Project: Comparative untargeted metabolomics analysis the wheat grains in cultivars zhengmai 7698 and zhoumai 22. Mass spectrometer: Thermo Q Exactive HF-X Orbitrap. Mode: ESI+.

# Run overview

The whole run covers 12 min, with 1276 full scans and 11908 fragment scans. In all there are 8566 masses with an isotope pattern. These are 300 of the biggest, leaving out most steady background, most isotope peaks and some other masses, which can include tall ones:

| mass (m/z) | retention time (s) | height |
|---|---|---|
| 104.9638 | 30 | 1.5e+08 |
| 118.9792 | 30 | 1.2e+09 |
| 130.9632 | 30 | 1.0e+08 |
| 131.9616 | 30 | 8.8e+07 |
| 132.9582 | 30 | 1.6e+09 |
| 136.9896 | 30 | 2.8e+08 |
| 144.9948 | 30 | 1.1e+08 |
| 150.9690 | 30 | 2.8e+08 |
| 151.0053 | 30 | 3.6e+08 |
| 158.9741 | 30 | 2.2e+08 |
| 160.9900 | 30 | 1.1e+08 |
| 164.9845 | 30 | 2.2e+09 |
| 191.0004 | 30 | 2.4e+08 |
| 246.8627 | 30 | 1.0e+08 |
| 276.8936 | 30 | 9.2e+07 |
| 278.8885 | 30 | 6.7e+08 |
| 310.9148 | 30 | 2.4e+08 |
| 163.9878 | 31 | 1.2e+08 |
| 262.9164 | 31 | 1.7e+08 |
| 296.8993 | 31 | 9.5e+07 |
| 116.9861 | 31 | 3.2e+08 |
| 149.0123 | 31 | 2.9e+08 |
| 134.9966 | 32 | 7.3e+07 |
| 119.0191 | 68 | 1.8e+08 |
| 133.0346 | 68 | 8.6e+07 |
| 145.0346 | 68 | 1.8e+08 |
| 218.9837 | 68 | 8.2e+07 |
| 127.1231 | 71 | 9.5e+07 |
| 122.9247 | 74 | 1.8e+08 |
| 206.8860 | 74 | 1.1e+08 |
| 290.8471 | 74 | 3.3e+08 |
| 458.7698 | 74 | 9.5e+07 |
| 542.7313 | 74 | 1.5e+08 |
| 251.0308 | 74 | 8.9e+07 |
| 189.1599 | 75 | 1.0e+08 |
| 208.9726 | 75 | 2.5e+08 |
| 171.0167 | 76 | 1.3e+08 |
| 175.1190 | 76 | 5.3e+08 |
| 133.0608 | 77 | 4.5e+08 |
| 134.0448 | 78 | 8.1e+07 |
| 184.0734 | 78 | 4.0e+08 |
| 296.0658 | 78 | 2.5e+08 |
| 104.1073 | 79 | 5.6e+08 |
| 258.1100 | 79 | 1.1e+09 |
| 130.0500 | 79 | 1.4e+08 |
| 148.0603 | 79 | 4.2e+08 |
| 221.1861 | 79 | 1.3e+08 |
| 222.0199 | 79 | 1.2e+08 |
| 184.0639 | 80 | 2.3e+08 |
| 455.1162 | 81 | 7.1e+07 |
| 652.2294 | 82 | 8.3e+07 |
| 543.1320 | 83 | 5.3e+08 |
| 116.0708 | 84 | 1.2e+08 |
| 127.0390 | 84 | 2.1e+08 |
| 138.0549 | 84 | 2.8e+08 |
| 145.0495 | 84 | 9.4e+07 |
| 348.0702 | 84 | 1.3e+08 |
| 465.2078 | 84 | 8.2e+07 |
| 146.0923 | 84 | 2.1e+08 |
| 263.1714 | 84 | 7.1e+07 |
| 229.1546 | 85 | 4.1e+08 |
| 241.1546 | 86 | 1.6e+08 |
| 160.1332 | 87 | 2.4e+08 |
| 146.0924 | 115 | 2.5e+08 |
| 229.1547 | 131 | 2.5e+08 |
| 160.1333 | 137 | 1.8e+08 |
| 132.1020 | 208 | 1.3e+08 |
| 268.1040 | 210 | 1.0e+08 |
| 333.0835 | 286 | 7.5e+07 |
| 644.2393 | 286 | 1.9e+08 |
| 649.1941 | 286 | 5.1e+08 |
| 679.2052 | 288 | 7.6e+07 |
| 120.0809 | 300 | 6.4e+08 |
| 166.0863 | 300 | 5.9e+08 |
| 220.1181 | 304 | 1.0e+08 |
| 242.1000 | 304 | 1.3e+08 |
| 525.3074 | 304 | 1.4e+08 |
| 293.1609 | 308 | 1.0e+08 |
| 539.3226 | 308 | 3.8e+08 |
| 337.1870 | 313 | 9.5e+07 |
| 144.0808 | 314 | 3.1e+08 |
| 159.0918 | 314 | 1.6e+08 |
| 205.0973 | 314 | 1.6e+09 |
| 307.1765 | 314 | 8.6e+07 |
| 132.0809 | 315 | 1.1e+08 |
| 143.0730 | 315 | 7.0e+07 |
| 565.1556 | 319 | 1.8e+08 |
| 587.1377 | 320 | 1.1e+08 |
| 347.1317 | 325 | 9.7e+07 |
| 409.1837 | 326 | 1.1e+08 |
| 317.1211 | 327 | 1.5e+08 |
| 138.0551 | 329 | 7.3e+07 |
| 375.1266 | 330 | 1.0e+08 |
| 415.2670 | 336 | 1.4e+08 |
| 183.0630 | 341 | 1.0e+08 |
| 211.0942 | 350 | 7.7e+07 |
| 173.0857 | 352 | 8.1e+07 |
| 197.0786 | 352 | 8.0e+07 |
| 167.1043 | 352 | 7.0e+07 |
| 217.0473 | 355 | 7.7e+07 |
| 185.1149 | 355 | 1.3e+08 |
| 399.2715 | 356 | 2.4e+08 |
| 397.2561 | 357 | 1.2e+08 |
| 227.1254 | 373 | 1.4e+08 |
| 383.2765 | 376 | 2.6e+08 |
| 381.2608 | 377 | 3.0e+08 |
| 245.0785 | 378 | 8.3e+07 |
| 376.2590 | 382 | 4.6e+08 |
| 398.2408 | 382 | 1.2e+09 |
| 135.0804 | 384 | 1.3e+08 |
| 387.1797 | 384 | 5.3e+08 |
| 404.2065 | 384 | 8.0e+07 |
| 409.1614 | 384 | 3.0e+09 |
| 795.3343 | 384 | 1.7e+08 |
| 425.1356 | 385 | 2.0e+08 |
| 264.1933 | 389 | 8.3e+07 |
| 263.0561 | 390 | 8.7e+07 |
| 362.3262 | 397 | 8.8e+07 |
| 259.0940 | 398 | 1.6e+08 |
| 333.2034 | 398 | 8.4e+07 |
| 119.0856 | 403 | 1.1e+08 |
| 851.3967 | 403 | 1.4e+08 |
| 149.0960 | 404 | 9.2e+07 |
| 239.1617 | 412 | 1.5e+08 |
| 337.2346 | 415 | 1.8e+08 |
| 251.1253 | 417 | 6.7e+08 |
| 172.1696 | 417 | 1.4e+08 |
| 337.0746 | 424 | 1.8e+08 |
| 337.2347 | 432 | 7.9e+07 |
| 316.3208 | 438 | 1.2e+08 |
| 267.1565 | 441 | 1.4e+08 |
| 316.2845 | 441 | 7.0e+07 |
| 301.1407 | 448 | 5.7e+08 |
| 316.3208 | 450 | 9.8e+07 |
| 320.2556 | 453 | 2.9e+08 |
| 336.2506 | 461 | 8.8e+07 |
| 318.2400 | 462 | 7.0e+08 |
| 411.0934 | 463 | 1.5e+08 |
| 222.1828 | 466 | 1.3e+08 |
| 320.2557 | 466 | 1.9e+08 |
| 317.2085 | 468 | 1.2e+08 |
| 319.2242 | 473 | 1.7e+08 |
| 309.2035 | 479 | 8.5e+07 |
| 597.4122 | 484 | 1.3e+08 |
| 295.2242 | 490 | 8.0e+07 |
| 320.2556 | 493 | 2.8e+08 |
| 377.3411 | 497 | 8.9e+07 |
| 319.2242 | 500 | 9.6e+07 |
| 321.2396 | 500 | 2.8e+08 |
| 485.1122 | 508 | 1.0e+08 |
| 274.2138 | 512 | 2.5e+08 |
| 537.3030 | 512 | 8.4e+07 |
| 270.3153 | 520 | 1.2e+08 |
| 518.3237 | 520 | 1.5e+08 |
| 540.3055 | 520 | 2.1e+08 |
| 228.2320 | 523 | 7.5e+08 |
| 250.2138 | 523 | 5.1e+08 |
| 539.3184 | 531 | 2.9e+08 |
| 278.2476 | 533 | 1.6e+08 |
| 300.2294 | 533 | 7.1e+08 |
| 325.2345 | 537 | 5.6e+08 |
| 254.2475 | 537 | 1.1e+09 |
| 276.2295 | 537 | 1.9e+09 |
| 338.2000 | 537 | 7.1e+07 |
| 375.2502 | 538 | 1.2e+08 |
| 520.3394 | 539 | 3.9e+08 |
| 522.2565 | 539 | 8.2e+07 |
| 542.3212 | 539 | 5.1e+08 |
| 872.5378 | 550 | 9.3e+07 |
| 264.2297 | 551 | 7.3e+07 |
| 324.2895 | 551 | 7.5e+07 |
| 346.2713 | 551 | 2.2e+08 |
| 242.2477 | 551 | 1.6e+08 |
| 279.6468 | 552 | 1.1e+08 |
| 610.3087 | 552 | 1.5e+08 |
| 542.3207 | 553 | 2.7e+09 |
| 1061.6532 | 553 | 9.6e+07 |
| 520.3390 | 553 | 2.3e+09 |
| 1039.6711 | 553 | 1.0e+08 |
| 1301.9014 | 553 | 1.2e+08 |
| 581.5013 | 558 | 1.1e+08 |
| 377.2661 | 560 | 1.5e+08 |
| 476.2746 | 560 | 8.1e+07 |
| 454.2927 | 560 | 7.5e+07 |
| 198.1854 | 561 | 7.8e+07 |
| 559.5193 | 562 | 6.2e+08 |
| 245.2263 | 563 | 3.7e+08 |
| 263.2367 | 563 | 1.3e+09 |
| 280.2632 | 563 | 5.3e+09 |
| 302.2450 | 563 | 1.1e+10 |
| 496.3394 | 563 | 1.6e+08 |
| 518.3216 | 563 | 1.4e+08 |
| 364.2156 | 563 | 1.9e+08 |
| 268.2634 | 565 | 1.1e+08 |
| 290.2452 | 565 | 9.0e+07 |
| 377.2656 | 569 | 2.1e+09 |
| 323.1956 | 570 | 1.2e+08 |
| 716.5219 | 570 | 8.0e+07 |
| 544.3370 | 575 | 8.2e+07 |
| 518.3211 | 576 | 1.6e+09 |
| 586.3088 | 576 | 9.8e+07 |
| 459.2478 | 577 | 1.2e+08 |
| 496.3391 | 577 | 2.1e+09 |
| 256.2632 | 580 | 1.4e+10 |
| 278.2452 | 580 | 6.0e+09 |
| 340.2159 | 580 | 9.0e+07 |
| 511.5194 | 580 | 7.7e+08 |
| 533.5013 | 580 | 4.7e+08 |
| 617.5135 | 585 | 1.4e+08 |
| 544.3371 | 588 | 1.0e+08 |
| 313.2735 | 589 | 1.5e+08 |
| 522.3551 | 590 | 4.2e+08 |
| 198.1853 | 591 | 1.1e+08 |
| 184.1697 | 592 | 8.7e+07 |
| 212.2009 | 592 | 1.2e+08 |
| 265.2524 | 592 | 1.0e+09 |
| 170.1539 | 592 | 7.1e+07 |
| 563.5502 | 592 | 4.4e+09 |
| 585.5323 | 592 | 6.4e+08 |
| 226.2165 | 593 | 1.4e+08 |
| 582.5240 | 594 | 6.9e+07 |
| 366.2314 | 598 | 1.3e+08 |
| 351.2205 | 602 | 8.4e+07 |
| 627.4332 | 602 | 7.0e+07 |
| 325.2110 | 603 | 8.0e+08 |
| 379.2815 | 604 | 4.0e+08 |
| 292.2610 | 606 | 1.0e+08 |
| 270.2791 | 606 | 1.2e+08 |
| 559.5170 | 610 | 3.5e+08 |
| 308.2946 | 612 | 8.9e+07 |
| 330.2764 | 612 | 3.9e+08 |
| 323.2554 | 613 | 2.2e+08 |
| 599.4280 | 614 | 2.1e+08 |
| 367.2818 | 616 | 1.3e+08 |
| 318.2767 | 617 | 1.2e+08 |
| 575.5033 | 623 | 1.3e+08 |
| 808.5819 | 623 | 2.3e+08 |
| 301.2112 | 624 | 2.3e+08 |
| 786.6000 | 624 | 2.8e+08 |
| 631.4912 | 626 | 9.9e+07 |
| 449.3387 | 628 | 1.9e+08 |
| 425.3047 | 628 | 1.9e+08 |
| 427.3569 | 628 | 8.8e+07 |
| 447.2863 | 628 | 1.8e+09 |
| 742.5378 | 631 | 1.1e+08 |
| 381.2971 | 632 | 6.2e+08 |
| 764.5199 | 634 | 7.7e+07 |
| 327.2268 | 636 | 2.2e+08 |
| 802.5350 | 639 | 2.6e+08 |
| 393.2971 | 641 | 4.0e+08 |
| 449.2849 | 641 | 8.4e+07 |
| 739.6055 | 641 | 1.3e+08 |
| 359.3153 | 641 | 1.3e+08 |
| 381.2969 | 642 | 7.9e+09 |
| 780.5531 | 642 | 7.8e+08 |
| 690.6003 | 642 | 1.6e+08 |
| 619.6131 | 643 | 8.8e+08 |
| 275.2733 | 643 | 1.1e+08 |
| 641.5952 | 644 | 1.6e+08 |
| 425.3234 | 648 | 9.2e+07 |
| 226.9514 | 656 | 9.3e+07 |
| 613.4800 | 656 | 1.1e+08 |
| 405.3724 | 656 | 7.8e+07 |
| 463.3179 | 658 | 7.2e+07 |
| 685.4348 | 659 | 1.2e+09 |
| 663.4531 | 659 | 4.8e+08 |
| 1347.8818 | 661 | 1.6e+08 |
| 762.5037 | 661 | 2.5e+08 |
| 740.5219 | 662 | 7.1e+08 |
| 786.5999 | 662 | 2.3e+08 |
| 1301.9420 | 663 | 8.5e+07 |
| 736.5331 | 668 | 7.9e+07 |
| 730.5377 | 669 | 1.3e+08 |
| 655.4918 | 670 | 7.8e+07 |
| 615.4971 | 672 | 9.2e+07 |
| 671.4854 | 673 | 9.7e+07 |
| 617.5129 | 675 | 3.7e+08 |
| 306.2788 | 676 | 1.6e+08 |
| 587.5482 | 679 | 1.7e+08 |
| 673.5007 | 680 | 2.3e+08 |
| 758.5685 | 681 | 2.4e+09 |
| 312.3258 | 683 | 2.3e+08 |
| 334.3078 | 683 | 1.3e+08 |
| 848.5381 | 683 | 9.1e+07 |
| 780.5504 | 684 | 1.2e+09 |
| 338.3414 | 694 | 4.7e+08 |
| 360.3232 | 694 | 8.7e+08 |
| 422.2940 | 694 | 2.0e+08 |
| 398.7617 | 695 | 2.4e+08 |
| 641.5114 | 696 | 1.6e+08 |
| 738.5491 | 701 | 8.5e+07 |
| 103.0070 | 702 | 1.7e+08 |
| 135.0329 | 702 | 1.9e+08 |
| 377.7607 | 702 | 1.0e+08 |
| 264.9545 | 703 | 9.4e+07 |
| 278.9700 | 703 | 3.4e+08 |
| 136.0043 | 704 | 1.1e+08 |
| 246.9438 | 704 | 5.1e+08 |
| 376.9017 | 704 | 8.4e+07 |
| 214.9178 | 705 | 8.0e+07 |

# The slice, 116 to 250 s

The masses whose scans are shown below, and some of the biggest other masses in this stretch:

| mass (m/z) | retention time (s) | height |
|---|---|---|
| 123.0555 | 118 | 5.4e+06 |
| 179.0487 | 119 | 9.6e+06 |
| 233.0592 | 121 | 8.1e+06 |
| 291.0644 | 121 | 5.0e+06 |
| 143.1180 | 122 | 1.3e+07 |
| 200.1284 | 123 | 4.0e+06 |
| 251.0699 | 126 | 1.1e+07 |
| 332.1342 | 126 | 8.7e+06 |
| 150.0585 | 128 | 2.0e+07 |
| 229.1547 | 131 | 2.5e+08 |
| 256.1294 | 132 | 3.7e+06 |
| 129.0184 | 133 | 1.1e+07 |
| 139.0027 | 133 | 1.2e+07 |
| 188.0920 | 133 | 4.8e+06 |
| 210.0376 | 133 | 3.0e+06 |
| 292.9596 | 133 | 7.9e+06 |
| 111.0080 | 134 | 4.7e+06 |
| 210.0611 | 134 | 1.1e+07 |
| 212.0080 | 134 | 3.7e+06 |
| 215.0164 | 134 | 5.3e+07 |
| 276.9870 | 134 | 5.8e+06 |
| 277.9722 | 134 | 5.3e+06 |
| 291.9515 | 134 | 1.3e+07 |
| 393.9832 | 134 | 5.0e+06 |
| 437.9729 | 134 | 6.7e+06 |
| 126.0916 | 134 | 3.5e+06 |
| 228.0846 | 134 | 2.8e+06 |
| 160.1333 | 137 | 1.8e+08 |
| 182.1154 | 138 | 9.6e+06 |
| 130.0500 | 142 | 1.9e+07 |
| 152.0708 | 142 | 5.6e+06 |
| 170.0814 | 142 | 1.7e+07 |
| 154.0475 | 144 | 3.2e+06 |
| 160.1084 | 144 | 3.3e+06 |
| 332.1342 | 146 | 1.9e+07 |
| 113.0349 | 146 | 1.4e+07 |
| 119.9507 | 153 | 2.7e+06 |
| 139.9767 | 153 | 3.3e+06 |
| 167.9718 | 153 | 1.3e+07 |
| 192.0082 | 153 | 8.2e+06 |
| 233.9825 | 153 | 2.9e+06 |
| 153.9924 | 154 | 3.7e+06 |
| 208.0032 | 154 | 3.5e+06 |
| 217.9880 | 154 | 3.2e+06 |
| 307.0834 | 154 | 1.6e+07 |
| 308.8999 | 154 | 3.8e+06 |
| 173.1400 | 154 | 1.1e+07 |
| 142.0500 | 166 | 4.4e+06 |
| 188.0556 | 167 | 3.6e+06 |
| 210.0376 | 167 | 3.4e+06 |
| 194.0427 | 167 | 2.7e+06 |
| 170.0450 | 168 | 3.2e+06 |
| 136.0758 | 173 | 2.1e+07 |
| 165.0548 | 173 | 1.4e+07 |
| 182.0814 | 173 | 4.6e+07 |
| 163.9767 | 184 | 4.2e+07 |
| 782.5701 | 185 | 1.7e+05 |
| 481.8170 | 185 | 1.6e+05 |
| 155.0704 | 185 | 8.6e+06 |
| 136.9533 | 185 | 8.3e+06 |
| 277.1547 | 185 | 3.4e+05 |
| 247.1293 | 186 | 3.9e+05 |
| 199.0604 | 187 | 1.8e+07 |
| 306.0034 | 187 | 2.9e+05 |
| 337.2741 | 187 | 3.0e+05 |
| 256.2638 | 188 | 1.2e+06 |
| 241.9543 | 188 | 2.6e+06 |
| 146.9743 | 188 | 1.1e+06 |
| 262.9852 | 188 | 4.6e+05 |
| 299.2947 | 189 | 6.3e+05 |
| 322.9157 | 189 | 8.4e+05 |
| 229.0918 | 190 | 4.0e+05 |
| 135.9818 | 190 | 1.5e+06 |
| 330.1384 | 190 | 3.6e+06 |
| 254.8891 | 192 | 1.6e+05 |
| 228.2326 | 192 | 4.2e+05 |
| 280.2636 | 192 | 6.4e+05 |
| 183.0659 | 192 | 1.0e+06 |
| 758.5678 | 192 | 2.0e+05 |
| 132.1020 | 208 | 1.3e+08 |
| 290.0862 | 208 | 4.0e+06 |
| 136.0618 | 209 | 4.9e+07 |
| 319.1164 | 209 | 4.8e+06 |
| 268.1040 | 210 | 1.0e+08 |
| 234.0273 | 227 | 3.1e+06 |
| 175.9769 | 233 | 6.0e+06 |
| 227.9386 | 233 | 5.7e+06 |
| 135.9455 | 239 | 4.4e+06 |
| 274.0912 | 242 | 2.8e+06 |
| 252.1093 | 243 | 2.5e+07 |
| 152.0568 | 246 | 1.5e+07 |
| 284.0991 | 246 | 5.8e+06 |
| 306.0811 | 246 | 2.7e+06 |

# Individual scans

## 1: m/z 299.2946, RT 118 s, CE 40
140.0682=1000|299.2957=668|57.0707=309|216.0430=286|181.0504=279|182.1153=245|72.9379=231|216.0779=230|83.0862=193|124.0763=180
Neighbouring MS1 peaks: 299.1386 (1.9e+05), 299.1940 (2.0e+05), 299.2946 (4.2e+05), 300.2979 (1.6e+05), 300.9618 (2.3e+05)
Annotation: Fragments with one fitting formula: 83.0862 C6H11+, 57.0707 C4H9+.

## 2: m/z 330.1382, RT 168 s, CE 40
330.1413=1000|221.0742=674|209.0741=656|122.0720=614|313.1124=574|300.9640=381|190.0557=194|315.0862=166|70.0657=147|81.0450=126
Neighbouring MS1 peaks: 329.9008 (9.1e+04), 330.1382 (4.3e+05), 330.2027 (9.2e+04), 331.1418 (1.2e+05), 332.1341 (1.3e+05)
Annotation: Mass differences fit NH3 to 313.1124. Ranked ion formulas (unconfirmed): C16H20N5OS+, score 0.74; C18H21ClN3O+, score 0.26. Top candidate: [M+H]+ of C16H19N5OS. Assuming C16H20N5OS+: peaks explained: 313.1124 C16H17N4OS+, 221.0742 C11H13N2OS+, 209.0741 C10H13N2OS+, 122.0720 C6H8N3+, 81.0450 C4H5N2+, 70.0657 C4H8N+.

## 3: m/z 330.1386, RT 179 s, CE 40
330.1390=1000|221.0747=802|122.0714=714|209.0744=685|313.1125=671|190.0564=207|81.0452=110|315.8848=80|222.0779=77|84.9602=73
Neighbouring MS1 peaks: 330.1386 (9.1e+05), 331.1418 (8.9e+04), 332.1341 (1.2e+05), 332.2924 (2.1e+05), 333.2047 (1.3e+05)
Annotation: Mass differences fit NH3 to 313.1125. Ranked ion formulas (unconfirmed): C16H20N5OS+, score 0.90. Top candidate: [M+H]+ of C16H19N5OS. Assuming C16H20N5OS+: fragment formulas: 313.1125 C16H17N4OS+, 221.0747 C11H13N2OS+, 209.0744 C10H13N2OS+, 122.0714 C6H8N3+, 81.0452 C4H5N2+.

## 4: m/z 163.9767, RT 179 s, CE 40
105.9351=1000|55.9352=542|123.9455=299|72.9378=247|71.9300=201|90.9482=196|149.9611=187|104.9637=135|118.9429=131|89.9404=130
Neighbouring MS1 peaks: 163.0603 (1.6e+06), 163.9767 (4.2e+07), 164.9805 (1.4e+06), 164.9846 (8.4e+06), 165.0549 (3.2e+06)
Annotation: Reads as inorganic or metal-containing ion.

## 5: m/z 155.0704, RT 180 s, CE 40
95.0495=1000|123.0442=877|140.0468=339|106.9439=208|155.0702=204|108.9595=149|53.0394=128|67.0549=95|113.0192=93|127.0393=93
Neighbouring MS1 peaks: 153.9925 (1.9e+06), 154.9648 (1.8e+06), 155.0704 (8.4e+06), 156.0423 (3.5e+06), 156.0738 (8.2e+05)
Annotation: Composition C8H11O3+; not identified further. May be an in-source fragment.
Peak formulas, by exact mass:
  m/z 53.0394 C4H5+ loss of C4H6O3
  m/z 67.0549 C5H7+ loss of C3H4O3
  m/z 95.0495 C6H7O+ loss of C2H4O2
  m/z 123.0442 C7H7O2+ loss of CH4O
  m/z 127.0393 C6H7O3+ loss of C2H4
  m/z 140.0468 C7H8O3+•
  m/z 155.0702 C8H11O3+ (precursor)

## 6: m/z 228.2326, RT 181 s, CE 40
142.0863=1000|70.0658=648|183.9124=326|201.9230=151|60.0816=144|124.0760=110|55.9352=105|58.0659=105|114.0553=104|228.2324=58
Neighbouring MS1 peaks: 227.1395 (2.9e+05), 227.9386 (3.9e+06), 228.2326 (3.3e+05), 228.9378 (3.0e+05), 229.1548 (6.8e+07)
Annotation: Fragments with one fitting formula: 70.0658 C4H8N+, 60.0816 C3H10N+, 58.0659 C3H8N+. Often a marker: 70.0658 (proline immonium); isomers are possible. The spectrum may be mixed.

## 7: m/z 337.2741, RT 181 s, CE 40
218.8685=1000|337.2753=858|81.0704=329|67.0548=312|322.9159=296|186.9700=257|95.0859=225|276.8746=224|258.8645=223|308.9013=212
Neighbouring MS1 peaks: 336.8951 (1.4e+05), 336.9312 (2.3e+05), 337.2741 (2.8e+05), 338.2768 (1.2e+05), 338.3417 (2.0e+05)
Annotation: Composition C21H37O3+; not identified further. A better scan would help confirm this. Much of the strong signal is not assigned to this ion. The spectrum may be mixed.

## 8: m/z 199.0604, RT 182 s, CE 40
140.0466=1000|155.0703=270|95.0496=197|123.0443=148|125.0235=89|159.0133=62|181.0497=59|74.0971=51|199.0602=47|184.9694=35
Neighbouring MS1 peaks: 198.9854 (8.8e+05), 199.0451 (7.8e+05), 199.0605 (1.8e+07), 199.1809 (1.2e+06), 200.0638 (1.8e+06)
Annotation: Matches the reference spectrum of Syringic acid. Formula C9H10O5, ion [M+H]+, structure COc1cc(C(=O)O)cc(OC)c1O.
Peak formulas, by exact mass:
  m/z 95.0496 C6H7O+ loss of C3H4O4
  m/z 123.0443 C7H7O2+ loss of C2H4O3
  m/z 125.0235 C6H5O3+ loss of C3H6O2
  m/z 140.0466 C7H8O3+•
  m/z 155.0703 C8H11O3+ loss of CO2
  m/z 181.0497 C9H9O4+ loss of H2O
  m/z 199.0602 C9H11O5+ (precursor)

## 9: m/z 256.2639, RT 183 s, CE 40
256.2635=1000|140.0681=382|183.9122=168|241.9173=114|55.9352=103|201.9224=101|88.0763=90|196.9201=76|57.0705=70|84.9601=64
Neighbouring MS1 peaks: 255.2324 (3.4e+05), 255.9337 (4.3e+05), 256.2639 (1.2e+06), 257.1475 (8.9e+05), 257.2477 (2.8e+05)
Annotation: Ion C16H34NO+, likely [M+H]+ of C16H33NO; structure open.

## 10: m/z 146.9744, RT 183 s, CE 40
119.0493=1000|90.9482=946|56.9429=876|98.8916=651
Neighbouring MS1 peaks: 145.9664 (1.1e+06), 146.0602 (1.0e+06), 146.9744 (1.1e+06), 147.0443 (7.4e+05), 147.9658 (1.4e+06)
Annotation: Reads as inorganic or metal-containing ion. The spectrum may be mixed.

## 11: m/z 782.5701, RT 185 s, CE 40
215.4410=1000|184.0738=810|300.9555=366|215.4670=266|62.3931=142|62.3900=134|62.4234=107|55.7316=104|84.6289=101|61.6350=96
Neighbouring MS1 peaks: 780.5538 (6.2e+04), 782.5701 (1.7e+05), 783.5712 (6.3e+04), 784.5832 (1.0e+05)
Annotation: Composition C44H81NO8P+; not identified further. Much of the strong signal is not assigned to this ion.

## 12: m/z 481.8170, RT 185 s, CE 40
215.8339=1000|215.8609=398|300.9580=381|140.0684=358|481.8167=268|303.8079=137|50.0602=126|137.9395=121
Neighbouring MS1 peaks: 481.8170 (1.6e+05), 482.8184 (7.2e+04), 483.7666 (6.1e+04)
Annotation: Reads as inorganic or metal-containing ion.

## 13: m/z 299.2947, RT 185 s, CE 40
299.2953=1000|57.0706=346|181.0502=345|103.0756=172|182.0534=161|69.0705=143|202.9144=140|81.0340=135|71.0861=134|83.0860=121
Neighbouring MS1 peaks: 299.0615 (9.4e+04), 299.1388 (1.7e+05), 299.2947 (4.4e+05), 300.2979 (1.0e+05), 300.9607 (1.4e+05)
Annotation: Ion C19H39O2+, likely [M+H]+ of C19H38O2; structure open. Likely class: Fatty Acyls.
Ranked candidates for C19H38O2 [M+H]+:
  Methyl stearate, CCCCCCCCCCCCCCCCCC(=O)OC: 11%
  FA 19:0, CCCCCCCCCCCCCCCCCCC(=O)O: 8%
  Isopropyl palmitate, CCCCCCCCCCCCCCCC(=O)OC(C)C: 4%
  pristanate, CC(C)CCCC(C)CCCC(C)CCCC(C)C(=O)O: 4%
  not listed: 73%
Peak formulas, by exact mass:
  m/z 57.0706 C4H9+
  m/z 69.0705 C5H9+
  m/z 71.0861 C5H11+
  m/z 83.0860 C6H11+
  m/z 103.0756 C5H11O2+ loss of C14H28
  m/z 299.2953 C19H39O2+ (precursor)

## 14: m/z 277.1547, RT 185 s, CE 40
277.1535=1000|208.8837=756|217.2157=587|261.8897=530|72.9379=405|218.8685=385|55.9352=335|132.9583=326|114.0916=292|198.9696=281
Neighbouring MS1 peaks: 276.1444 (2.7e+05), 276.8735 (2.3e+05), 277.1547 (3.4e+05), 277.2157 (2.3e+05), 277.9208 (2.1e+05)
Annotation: Reads as inorganic or metal-containing ion. The spectrum may be mixed.

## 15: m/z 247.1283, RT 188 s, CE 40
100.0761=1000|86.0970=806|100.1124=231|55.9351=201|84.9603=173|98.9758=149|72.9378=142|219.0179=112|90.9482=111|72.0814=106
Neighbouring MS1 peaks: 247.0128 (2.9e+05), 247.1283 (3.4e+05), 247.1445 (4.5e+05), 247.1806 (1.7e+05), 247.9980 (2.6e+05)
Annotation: Ranked ion formulas (unconfirmed): C10H19N2O5+, score 0.78. Top candidate: [M+H]+ of C10H18N2O5. Assuming C10H19N2O5+: assigned ions: 100.1124 C6H14N+, 100.0761 C5H10NO+, 86.0970 C5H12N+, 72.0814 C4H10N+. The spectrum may be mixed.

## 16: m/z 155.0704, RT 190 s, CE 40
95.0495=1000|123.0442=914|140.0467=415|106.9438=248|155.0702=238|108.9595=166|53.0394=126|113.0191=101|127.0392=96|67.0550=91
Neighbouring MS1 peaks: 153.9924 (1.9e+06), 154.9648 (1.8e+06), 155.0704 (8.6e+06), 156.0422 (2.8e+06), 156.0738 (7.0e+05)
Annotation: Composition C8H11O3+; not identified further. May be an in-source fragment.
Peak formulas, by exact mass:
  m/z 53.0394 C4H5+ loss of C4H6O3
  m/z 67.0550 C5H7+ loss of C3H4O3
  m/z 95.0495 C6H7O+ loss of C2H4O2
  m/z 123.0442 C7H7O2+ loss of CH4O
  m/z 127.0392 C6H7O3+ loss of C2H4
  m/z 140.0467 C7H8O3+•
  m/z 155.0702 C8H11O3+ (precursor)

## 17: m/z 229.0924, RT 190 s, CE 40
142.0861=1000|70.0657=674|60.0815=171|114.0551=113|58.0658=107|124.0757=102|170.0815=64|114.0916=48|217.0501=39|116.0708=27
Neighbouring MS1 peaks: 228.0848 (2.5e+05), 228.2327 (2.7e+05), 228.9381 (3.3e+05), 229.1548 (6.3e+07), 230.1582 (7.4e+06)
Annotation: Fragments with one fitting formula: 114.0551 C5H8NO2+, 70.0657 C4H8N+, 60.0815 C3H10N+, 58.0658 C3H8N+. Often a marker: 70.0657 (proline immonium); isomers are possible. The spectrum may be mixed.

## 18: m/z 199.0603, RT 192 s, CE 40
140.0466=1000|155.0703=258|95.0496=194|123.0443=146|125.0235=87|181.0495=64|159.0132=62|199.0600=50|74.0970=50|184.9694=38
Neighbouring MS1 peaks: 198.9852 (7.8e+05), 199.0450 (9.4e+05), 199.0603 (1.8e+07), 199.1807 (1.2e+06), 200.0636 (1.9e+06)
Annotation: Putatively Syringic acid (C9H10O5, [M+H]+): COc1cc(C(=O)O)cc(OC)c1O Isomers are not excluded.
Peak formulas, by exact mass:
  m/z 95.0496 C6H7O+ loss of C3H4O4
  m/z 123.0443 C7H7O2+ loss of C2H4O3
  m/z 125.0235 C6H5O3+ loss of C3H6O2
  m/z 140.0466 C7H8O3+•
  m/z 155.0703 C8H11O3+ loss of CO2
  m/z 181.0495 C9H9O4+ loss of H2O
  m/z 199.0600 C9H11O5+ (precursor)

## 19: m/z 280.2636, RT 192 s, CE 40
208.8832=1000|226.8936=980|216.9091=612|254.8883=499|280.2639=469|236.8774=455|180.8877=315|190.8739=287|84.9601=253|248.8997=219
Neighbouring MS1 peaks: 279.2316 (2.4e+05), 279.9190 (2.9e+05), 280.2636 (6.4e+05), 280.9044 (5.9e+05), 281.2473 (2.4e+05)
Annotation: No annotation. The spectrum may be mixed.

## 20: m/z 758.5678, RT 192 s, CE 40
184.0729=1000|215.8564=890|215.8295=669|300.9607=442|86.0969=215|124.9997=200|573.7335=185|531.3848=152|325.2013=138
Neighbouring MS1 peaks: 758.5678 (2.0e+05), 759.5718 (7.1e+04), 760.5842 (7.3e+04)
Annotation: Fragments are those of a phosphatidylcholine. Mass fits PC 34:2, C42H80NO8P, as [M+H]+.
Peak formulas, by exact mass:
  m/z 86.0969 C5H12N+
  m/z 124.9997 C2H6O4P+
  m/z 184.0729 C5H15NO4P+
  m/z 325.2013 C18H29O5+
  m/z 531.3848 C29H56O6P+

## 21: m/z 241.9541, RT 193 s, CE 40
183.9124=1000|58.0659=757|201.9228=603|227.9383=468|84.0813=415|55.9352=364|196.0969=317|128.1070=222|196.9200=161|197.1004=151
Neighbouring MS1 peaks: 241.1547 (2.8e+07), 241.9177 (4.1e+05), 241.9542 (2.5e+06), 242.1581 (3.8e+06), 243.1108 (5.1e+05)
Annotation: Reads as iron adduct ion (FeC4H10O6S+). The spectrum may be mixed.

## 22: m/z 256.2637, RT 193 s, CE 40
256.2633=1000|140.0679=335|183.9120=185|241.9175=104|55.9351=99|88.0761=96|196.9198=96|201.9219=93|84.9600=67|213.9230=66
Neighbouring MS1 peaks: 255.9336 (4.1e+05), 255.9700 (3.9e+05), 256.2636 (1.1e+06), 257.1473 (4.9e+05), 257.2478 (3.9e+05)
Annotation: Ion C16H34NO+, likely [M+H]+ of C16H33NO; structure open.

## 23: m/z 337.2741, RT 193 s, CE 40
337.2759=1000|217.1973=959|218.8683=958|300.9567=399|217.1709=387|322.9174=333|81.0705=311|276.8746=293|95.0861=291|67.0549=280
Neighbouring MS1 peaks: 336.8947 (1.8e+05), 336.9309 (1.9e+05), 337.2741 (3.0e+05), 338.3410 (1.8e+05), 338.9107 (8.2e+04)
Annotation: Composition C21H37O3+; not identified further. Much of the strong signal is not assigned to this ion. The spectrum may be mixed.

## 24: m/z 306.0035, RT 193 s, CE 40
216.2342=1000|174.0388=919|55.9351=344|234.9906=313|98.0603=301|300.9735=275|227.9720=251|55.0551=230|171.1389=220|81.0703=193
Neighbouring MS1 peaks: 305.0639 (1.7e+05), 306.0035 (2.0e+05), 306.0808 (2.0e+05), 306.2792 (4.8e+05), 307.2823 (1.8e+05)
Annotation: Fragments with one fitting formula: 98.0603 C5H8NO+, 81.0703 C6H9+, 55.0551 C4H7+. The spectrum may be mixed.

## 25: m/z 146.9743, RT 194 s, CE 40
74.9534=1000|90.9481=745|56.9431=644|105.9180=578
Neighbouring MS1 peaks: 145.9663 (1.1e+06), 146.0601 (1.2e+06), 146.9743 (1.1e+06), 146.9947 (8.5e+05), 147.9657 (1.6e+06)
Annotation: Reads as inorganic or metal-containing ion. The spectrum may be mixed.

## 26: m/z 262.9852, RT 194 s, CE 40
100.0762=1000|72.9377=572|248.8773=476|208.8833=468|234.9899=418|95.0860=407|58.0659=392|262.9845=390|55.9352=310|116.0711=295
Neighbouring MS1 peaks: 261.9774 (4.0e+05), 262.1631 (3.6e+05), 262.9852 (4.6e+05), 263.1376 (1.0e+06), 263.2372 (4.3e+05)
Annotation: Mass differences fit CO to 234.9899. Fragments with one fitting formula: 58.0659 C3H8N+. The spectrum may be mixed.

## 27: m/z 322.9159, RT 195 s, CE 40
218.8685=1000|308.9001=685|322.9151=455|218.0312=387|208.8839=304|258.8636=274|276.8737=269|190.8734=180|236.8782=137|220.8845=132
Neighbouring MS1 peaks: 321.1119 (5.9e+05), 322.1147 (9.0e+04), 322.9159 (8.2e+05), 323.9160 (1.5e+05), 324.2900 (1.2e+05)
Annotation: Reads as inorganic or metal-containing ion.

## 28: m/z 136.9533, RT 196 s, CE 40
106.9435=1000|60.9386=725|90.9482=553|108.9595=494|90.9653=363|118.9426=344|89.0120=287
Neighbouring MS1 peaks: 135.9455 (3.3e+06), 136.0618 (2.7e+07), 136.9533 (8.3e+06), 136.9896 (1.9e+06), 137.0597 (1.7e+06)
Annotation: Reads as inorganic or metal-containing ion.

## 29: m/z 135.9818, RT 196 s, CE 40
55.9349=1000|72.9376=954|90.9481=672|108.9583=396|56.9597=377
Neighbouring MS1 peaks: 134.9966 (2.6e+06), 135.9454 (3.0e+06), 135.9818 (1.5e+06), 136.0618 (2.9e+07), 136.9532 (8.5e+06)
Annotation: Reads as inorganic or metal-containing ion. The spectrum may be mixed.

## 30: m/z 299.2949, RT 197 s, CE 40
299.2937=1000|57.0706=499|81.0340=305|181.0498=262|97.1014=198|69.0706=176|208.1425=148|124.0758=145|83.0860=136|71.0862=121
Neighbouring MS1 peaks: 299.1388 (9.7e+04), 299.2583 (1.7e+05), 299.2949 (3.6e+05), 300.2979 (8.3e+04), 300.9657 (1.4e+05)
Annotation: Composition C19H39O2+; not identified further. Likely class: Fatty Acyls.
Ranked candidates for C19H38O2 [M+H]+:
  Methyl stearate, CCCCCCCCCCCCCCCCCC(=O)OC: 36%
  Isopropyl palmitate, CCCCCCCCCCCCCCCC(=O)OC(C)C: 7%
  pristanate, CC(C)CCCC(C)CCCC(C)CCCC(C)C(=O)O: 7%
  not listed: 50%
Peak formulas, by exact mass:
  m/z 57.0706 C4H9+
  m/z 69.0706 C5H9+
  m/z 71.0862 C5H11+
  m/z 83.0860 C6H11+
  m/z 97.1014 C7H13+
  m/z 299.2937 C19H39O2+ (precursor)

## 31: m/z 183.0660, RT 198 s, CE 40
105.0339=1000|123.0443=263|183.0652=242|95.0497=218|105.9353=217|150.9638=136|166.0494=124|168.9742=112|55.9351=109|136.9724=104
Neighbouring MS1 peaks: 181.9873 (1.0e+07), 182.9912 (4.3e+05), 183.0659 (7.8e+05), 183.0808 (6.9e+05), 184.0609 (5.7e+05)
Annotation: Composition C9H11O4+; not identified further.
Peak formulas, by exact mass:
  m/z 95.0497 C6H7O+ loss of C3H4O3
  m/z 105.0339 C7H5O+ loss of C2H6O3
  m/z 123.0443 C7H7O2+ loss of C2H4O2
  m/z 183.0652 C9H11O4+ (precursor)

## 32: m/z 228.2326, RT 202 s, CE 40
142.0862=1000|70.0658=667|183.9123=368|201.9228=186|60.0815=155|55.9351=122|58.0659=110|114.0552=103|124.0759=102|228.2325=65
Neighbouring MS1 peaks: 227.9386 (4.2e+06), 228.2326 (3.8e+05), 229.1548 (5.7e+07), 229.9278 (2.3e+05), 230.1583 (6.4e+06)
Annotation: Fragments with one fitting formula: 70.0658 C4H8N+, 60.0815 C3H10N+, 58.0659 C3H8N+. Often a marker: 70.0658 (proline immonium); isomers are possible. The spectrum may be mixed.

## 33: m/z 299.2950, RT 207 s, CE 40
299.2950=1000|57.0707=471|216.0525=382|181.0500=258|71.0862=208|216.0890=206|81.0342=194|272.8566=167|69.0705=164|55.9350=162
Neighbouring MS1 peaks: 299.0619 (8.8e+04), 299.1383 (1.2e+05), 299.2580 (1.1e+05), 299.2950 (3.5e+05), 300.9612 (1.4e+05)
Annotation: Ion C19H39O2+, likely [M+H]+ of C19H38O2; structure open.

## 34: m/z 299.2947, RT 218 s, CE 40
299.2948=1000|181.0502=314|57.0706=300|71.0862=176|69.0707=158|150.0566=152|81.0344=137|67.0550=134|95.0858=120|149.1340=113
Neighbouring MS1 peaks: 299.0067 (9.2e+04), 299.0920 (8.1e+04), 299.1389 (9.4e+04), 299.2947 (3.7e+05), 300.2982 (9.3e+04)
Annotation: Ion C19H39O2+, likely [M+H]+ of C19H38O2; structure open. Likely class: Fatty Acyls.
Ranked candidates for C19H38O2 [M+H]+:
  Methyl stearate, CCCCCCCCCCCCCCCCCC(=O)OC: 49%
  FA 19:0, CCCCCCCCCCCCCCCCCCC(=O)O: 13%
  not listed: 38%
Peak formulas, by exact mass:
  m/z 57.0706 C4H9+
  m/z 67.0550 C5H7+
  m/z 69.0707 C5H9+
  m/z 71.0862 C5H11+
  m/z 95.0858 C7H11+
  m/z 299.2948 C19H39O2+ (precursor)

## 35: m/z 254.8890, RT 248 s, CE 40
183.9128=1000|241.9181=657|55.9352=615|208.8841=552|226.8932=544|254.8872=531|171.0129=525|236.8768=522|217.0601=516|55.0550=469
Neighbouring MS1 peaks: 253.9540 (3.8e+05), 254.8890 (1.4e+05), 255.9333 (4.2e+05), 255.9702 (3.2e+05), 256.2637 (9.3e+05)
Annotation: Mass differences fit CH2O2 to 208.8841. The spectrum may be mixed.

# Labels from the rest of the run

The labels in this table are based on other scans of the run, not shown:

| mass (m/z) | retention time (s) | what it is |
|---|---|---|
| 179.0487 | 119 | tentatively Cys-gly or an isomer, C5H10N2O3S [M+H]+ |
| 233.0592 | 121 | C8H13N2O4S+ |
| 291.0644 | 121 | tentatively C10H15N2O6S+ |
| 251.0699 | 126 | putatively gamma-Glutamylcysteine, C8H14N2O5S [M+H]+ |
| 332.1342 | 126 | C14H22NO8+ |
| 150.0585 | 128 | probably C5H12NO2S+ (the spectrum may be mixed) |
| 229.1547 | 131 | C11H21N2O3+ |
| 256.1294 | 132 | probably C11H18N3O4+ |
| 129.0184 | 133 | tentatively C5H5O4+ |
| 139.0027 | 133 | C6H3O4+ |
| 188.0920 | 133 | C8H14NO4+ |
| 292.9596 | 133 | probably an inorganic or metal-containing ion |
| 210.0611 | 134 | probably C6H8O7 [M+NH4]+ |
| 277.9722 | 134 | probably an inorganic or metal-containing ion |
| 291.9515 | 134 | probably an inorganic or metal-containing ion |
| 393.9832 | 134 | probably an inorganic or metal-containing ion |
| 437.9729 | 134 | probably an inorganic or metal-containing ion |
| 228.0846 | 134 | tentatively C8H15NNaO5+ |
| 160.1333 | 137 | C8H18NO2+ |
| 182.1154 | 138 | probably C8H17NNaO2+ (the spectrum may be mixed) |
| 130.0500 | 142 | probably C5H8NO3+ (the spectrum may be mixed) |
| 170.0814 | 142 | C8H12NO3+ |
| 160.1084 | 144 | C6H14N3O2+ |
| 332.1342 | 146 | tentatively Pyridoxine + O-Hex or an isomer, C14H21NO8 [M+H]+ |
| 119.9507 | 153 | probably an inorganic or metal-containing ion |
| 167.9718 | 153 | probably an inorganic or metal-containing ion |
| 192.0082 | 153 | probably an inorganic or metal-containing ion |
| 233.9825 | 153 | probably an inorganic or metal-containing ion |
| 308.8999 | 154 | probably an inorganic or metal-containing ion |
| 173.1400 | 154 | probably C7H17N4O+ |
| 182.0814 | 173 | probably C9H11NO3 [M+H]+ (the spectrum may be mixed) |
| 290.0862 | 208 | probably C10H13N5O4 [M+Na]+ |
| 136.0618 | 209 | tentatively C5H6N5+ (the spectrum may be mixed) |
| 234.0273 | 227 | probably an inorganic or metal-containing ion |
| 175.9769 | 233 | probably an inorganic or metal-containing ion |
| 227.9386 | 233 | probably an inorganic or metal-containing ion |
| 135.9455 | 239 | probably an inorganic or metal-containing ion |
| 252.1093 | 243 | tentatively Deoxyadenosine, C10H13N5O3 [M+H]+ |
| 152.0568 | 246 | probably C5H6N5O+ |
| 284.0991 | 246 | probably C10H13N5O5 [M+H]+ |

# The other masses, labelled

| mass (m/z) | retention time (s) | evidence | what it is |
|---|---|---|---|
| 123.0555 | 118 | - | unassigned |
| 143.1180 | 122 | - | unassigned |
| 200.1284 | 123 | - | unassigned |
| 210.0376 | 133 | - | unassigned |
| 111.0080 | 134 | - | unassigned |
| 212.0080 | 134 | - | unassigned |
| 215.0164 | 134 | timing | probably [M+Na]+ of the molecule that gives 210.0611 (C6H8O7) |
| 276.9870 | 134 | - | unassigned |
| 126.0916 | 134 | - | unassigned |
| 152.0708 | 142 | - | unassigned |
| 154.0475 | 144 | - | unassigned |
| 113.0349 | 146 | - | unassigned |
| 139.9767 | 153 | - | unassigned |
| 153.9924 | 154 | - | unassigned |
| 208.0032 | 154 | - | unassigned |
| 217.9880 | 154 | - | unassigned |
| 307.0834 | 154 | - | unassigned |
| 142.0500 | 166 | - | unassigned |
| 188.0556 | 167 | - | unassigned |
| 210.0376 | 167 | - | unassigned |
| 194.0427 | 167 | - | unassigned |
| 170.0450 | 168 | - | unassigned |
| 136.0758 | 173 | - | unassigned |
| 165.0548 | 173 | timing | probably [M+H-NH3]+ of the molecule that gives 182.0814 (C9H11NO3) |
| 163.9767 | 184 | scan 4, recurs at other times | probably an inorganic or metal-containing ion (perhaps background, or a peak's tail) |
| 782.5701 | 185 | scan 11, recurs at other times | probably C44H81NO8P+ (the spectrum may be mixed) (perhaps background, or a peak's tail) |
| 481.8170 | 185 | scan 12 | probably an inorganic or metal-containing ion |
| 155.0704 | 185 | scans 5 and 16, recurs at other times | C8H11O3+ (perhaps background, or a peak's tail) |
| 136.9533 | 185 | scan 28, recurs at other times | probably an inorganic or metal-containing ion (perhaps background, or a peak's tail) |
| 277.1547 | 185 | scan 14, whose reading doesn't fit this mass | unassigned |
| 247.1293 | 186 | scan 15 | unassigned |
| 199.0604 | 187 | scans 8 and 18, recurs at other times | putatively Syringic acid, C9H10O5 [M+H]+ (perhaps background, or a peak's tail) |
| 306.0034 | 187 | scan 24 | unassigned |
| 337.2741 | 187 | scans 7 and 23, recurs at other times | probably C21H37O3+ (the spectrum may be mixed) (perhaps background, or a peak's tail) |
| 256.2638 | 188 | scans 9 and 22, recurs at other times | probably C16H33NO [M+H]+ (perhaps background, or a peak's tail) |
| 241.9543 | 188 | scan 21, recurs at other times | probably an iron adduct ion (perhaps background, or a peak's tail) |
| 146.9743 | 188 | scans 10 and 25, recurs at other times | probably an inorganic or metal-containing ion (perhaps background, or a peak's tail) |
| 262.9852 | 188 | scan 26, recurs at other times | unassigned (perhaps background, or a peak's tail) |
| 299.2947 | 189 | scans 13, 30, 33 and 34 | probably C19H38O2 [M+H]+ |
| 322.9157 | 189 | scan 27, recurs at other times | probably an inorganic or metal-containing ion (perhaps background, or a peak's tail) |
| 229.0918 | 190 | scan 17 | unassigned |
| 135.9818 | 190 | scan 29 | probably an inorganic or metal-containing ion |
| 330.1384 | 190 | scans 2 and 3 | unassigned |
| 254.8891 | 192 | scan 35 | unassigned |
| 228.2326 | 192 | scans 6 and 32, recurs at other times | unassigned (perhaps background, or a peak's tail) |
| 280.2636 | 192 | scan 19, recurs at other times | unassigned (perhaps background, or a peak's tail) |
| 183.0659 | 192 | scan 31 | C9H11O4+ |
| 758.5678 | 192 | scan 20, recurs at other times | PC 34:2, C42H80NO8P [M+H]+ (perhaps background, or a peak's tail) |
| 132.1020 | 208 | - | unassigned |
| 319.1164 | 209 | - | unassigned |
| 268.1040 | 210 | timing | probably [M+H]+ of the molecule that gives 290.0862 (C10H13N5O4) |
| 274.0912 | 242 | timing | probably [M+Na]+ of the molecule that gives 252.1093 (tentatively Deoxyadenosine) |
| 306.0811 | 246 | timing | probably [M+Na]+ of the molecule that gives 284.0991 (C10H13N5O5) |

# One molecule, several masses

- At 134 s, 2 masses probably come from one molecule, C6H8O7: 210.0611 [M+NH4]+ and 215.0164 [M+Na]+.
- At 173 s, 2 masses probably come from one molecule, C9H11NO3: 182.0814 [M+H]+ and 165.0548 [M+H-NH3]+.
- At 208 s, 2 masses probably come from one molecule, C10H13N5O4: 290.0862 [M+Na]+ and 268.1040 [M+H]+.
- At 243 s, 2 masses probably come from one molecule, tentatively Deoxyadenosine (C10H13N5O3): 252.1093 [M+H]+ and 274.0912 [M+Na]+.
- At 246 s, 2 masses probably come from one molecule, C10H13N5O5: 284.0991 [M+H]+ and 306.0811 [M+Na]+.